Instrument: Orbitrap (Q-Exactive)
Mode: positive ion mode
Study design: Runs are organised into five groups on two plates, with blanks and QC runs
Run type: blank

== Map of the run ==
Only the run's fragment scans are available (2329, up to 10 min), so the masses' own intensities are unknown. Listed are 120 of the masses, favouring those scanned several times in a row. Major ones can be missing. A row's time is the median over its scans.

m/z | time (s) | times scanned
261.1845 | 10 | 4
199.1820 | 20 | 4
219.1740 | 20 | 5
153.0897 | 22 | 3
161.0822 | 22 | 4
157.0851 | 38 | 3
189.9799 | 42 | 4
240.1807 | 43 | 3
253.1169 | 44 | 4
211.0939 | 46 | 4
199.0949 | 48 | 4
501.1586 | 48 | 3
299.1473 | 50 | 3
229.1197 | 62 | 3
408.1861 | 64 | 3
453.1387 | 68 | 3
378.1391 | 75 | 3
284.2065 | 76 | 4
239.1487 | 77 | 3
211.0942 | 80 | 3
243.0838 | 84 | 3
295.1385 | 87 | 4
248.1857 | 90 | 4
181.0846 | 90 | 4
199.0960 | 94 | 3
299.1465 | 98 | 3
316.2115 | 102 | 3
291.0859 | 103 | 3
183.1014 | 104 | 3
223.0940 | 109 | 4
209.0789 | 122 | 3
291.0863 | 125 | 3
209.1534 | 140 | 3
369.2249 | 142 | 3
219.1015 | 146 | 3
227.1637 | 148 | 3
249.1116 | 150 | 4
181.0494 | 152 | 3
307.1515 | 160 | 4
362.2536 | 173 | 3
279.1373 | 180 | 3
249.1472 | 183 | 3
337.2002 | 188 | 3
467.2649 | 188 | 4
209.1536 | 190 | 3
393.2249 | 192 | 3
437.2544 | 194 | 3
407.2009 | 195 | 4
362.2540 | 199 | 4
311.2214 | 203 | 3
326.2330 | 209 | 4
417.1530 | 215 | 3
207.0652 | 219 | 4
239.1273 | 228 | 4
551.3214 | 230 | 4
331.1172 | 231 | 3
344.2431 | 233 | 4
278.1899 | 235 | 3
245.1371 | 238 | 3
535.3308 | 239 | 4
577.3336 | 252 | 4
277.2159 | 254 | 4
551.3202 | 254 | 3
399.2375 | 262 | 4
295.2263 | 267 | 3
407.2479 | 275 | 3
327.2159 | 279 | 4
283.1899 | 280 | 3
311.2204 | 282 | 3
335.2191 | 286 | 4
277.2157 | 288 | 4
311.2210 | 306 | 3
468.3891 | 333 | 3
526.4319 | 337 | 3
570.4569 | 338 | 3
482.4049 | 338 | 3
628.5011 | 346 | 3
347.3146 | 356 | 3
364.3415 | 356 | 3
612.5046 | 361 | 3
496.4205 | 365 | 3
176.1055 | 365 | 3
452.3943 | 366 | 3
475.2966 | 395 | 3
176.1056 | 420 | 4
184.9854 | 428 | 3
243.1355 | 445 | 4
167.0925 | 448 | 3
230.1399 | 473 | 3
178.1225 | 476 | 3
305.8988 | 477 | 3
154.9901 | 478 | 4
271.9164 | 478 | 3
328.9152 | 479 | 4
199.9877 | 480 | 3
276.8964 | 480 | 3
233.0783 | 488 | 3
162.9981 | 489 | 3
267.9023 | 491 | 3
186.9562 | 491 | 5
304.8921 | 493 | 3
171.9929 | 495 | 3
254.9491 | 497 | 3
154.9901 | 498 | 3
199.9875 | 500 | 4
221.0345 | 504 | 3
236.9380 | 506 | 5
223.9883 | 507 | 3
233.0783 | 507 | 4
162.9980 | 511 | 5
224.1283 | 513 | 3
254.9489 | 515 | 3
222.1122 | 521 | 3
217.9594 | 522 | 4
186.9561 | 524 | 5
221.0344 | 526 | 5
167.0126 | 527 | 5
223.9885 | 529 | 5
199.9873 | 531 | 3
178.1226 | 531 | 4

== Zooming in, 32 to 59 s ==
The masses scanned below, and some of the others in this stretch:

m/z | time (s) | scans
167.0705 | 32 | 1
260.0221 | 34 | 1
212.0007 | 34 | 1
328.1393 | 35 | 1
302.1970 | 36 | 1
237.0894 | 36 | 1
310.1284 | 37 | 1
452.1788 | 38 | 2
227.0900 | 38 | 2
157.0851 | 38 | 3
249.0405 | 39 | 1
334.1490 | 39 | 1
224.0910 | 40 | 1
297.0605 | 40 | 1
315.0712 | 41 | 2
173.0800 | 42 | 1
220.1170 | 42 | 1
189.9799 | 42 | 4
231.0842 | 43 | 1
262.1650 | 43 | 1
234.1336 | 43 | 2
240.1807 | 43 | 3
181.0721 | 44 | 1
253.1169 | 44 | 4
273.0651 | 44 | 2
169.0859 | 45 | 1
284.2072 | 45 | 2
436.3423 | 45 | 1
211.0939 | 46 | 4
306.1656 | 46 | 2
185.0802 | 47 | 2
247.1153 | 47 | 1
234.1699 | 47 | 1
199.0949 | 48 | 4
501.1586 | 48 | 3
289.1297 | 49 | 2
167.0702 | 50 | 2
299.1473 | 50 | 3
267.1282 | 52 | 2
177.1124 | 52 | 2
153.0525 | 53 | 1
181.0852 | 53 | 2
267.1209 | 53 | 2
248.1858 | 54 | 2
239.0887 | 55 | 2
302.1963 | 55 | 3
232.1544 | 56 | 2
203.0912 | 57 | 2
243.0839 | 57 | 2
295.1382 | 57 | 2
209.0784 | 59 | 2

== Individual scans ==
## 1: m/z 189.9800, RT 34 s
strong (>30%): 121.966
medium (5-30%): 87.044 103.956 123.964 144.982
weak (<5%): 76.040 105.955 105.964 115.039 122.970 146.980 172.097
Reads as inorganic or metal-containing ion.

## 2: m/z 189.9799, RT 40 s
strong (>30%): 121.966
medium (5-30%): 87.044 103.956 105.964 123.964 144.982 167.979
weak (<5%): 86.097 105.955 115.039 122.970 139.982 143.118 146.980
Reads as inorganic or metal-containing ion.

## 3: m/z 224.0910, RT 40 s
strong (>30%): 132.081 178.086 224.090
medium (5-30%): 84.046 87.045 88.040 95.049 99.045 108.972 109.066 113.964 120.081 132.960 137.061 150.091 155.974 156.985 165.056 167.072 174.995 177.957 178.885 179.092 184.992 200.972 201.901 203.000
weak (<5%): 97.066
Ion C11H14NO4+, likely [M+H]+ of C11H13NO4; structure open. This scan alone may not settle the call.
Peaks:
224.090 C11H14NO4+ (precursor)
178.086 C10H12NO2+
150.091 C9H12NO+
132.081 C9H10N+
120.081 C8H10N+
95.049 C6H7O+
88.040 C3H6NO2+

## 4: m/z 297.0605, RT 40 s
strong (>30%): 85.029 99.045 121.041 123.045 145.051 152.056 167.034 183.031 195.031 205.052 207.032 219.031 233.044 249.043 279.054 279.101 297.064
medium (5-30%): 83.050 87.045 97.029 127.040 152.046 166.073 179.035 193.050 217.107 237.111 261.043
Ion formula probably C13H13O8+.

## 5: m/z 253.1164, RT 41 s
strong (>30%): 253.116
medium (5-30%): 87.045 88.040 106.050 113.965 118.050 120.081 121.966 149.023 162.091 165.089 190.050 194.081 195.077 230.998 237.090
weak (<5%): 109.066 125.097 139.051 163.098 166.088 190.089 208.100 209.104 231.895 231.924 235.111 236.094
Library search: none. No formula scored well. Fragments with one fitting formula: 163.098 C8H11N4+, 118.050 C4H8NO3+, 106.050 C3H8NO3+, 88.040 C3H6NO2+, 87.045 C4H7O2+.

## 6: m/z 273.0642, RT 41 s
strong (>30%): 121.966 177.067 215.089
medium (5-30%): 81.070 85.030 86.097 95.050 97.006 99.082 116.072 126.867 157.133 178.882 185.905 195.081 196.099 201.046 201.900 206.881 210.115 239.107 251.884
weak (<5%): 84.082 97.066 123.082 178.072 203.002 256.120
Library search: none. No formula scored well. Fragments with one fitting formula: 86.097 C5H12N+, 81.070 C6H9+. Possible markers: 86.097 (leucine or isoleucine immonium).

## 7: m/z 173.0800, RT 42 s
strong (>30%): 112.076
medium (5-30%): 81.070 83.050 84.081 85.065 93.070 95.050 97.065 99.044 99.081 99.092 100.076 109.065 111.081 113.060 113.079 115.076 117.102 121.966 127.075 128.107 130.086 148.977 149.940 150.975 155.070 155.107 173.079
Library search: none. No formula scored well. Neutral losses: CH2O2 to 127.075, C2H4O2 to 113.060, C2H2O3 to 99.081. Fragments with one fitting formula: 155.070 C8H11O3+, 127.075 C7H11O2+, 115.076 C6H11O2+, 113.060 C6H9O2+, 112.076 C6H10NO+, 111.081 C7H11O+, 109.065 C7H9O+, 100.076 C5H10NO+, 99.092 C5H11N2+, 99.081 C6H11O+, 99.044 C5H7O2+, 97.065 C6H9O+, 95.050 C6H7O+, 93.070 C7H9+, 85.065 C5H9O+, 83.050 C5H7O+, 81.070 C6H9+.

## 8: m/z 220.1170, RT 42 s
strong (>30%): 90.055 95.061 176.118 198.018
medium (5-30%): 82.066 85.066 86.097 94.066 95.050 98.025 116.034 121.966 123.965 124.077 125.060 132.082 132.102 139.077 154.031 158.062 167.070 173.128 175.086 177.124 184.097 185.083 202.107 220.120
The ion is C9H18NO5+.

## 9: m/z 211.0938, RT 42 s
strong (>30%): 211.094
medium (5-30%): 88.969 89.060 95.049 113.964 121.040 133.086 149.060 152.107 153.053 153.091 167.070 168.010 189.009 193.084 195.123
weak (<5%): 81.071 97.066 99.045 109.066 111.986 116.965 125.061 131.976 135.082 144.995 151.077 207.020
Ion formula probably C9H16NaO4+. This scan alone may not settle the call.

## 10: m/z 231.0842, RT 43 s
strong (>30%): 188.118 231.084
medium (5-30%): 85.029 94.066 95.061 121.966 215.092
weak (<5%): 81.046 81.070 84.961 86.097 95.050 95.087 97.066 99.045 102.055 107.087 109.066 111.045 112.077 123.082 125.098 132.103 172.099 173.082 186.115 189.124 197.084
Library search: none. No formula scored well. Fragments with one fitting formula: 102.055 C4H8NO2+, 95.061 C5H7N2+, 95.050 C6H7O+, 94.066 C6H8N+, 81.070 C6H9+.

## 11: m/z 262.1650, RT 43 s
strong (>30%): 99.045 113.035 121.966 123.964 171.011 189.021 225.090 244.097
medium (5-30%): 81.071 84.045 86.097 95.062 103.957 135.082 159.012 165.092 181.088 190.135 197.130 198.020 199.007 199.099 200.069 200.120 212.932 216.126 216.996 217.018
The ion is C12H24NO5+. This scan alone may not settle the call. Much of the strong signal is not assigned to this ion.

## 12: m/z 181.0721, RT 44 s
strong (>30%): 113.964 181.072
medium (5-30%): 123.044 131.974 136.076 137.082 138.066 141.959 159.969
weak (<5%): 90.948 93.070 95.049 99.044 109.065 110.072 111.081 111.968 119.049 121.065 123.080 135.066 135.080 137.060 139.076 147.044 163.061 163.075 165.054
Ion formula probably C7H9N4O2+.

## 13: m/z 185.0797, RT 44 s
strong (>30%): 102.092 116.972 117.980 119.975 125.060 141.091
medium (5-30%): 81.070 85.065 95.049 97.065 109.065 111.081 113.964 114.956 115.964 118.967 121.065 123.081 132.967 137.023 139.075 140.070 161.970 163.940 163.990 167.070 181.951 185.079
The ion is C9H13O4+. This scan alone may not settle the call. Much of the strong signal is not assigned to this ion.

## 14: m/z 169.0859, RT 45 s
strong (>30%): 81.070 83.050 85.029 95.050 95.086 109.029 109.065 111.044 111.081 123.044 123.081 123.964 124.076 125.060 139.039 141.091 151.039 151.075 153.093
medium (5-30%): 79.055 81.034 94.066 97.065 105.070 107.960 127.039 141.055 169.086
Ion C9H13O3+, likely [M+H]+ of C9H12O3; structure open.
Peaks:
169.086 C9H13O3+ (precursor)
151.075 C9H11O2+
141.091 C8H13O2+
141.055 C7H9O3+
139.039 C7H7O3+
127.039 C6H7O3+
125.060 C7H9O2+
123.044 C7H7O2+
111.081 C7H11O+
111.044 C6H7O2+
109.065 C7H9O+
109.029 C6H5O2+
105.070 C8H9+
97.065 C6H9O+
95.086 C7H11+
95.050 C6H7O+
85.029 C4H5O2+
83.050 C5H7O+
81.070 C6H9+
81.034 C5H5O+
79.055 C6H7+

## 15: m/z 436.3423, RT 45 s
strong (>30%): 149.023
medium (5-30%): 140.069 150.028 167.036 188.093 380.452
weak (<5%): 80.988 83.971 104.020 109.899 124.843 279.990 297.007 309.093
Ion formula probably C26H46NO4+. Class: Benzene and substituted derivatives.
Peaks:
149.023 C8H5O3+

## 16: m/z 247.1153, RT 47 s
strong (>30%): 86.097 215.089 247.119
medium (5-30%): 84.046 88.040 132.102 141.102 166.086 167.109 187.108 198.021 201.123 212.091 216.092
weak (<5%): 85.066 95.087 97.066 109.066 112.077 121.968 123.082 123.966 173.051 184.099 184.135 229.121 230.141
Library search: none. No formula scored well. Neutral losses: CH4O to 215.089. Fragments with one fitting formula: 88.040 C3H6NO2+, 86.097 C5H12N+. Possible markers: 86.097 (leucine or isoleucine immonium).

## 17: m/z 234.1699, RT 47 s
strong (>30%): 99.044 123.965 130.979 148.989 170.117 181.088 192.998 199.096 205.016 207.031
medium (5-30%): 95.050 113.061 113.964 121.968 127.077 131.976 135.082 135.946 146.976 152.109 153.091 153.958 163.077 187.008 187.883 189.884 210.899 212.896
Ion formula probably C11H24NO4+. This scan alone may not settle the call. Much of the strong signal is not assigned to this ion.

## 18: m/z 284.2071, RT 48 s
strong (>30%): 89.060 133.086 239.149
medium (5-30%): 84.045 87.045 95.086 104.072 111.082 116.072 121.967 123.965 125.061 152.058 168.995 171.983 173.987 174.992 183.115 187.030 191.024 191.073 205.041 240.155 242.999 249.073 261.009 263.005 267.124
Ion C12H30NO6+, likely [M+NH4]+ of C12H26O6; structure open. This scan alone may not settle the call.
Peaks:
239.149 C10H23O6+
133.086 C6H13O3+
125.061 C7H9O2+
95.086 C7H11+
89.060 C4H9O2+
87.045 C4H7O2+
Ranked candidates for C12H26O6 [M+NH4]+:
3,6,9,12,15-Pentaoxaheptadecan-1-ol, CCOCCOCCOCCOCCOCCO (0.44)
not listed (0.56)

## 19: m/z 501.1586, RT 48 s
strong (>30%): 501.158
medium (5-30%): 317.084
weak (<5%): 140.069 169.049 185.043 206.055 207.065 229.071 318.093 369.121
Tentatively COc1cc(OC)c(OC2OC(COC3OCC(O)(CO)C3O)C(O)C(O)C2O)c(OC)c1 or a related isomer (C20H30O13, [M+Na]+). Class: Organooxygen compounds.
Peaks:
501.158 C20H30NaO13+ (precursor)
317.084 C11H18NaO9+
207.065 C11H11O4+
206.055 C9H11NaO4+•
185.043 C6H10NaO5+

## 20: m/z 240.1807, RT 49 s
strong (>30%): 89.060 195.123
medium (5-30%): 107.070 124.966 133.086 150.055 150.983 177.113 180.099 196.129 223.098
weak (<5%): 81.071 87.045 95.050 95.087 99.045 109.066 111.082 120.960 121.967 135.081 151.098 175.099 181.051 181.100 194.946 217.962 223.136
[M+NH4]+ of C10H22O5; best candidate, uncertain: 3,6,9,12-Tetraoxatetradecan-1-ol, CCOCCOCCOCCOCCO. Class: Organooxygen compounds.
Peaks:
195.123 C8H19O5+
177.113 C8H17O4+
107.070 C4H11O3+
95.050 C6H7O+
89.060 C4H9O2+
Ranked candidates for C10H22O5 [M+NH4]+:
3,6,9,12-Tetraoxatetradecan-1-ol, CCOCCOCCOCCOCCO (0.70)
not listed (0.30)

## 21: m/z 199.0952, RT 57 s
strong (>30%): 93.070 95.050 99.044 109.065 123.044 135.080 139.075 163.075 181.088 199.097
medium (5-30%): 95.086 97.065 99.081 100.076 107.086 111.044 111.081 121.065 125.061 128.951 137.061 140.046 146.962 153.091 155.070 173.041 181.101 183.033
Ion C10H15O4+, likely [M+H]+ of C10H14O4; structure open.
Peaks:
199.097 C10H15O4+ (precursor)
163.075 C10H11O2+
155.070 C8H11O3+
153.091 C9H13O2+
140.046 C7H8O3+•
139.075 C8H11O2+
123.044 C7H7O2+
121.065 C8H9O+
111.081 C7H11O+
111.044 C6H7O2+
109.065 C7H9O+
107.086 C8H11+
99.081 C6H11O+
99.044 C5H7O2+
97.065 C6H9O+
95.086 C7H11+
95.050 C6H7O+
93.070 C7H9+

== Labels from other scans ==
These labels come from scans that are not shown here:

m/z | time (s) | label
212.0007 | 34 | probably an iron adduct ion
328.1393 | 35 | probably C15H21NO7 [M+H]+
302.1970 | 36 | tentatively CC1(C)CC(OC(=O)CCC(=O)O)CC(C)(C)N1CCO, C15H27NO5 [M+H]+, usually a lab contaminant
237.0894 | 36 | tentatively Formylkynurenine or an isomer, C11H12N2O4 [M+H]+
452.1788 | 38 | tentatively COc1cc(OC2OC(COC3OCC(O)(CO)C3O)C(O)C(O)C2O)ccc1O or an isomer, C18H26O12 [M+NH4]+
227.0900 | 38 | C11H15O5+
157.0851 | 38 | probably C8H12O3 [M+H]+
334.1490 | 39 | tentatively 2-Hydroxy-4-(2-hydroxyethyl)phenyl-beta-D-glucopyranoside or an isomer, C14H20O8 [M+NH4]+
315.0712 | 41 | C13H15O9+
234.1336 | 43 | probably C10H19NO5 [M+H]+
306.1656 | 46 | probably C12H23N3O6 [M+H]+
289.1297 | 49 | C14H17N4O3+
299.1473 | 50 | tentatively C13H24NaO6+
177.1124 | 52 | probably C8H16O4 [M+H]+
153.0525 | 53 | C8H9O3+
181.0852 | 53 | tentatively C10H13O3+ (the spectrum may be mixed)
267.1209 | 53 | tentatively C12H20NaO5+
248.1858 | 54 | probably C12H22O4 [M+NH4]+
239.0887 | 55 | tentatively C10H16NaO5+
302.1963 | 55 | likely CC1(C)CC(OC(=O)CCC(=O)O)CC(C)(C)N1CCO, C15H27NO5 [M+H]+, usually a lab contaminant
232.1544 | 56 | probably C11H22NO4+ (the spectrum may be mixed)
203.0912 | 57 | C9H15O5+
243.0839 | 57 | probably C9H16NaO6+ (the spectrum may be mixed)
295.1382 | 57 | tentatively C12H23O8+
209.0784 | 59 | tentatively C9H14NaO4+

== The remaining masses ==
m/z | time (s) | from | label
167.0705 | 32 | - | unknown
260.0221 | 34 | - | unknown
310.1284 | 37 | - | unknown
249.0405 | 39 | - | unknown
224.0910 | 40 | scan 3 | probably C11H13NO4 [M+H]+
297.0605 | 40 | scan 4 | tentatively C13H13O8+
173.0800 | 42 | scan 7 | unknown
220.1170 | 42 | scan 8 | probably C9H18NO5+
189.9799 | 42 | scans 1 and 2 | probably an inorganic or metal-containing ion
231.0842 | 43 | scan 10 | unknown
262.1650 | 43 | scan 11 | probably C12H24NO5+ (the spectrum may be mixed)
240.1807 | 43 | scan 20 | tentatively 3,6,9,12-Tetraoxatetradecan-1-ol, C10H22O5 [M+NH4]+, usually a lab contaminant
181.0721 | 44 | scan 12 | tentatively C7H9N4O2+
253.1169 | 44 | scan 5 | unknown
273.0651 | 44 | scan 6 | unknown
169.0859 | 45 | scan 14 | probably C9H12O3 [M+H]+
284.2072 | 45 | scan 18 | probably C12H26O6 [M+NH4]+
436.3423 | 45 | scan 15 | tentatively C26H46NO4+
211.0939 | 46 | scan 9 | tentatively C9H16NaO4+
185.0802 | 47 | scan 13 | probably C9H13O4+ (the spectrum may be mixed)
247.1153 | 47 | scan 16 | unknown
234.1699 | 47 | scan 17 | tentatively C11H24NO4+ (the spectrum may be mixed)
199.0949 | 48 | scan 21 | probably C10H14O4 [M+H]+
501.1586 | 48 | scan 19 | tentatively COc1cc(OC)c(OC2OC(COC3OCC(O)(CO)C3O)C(O)C(O)C2O)c(OC)c1 or an isomer, C20H30O13 [M+Na]+
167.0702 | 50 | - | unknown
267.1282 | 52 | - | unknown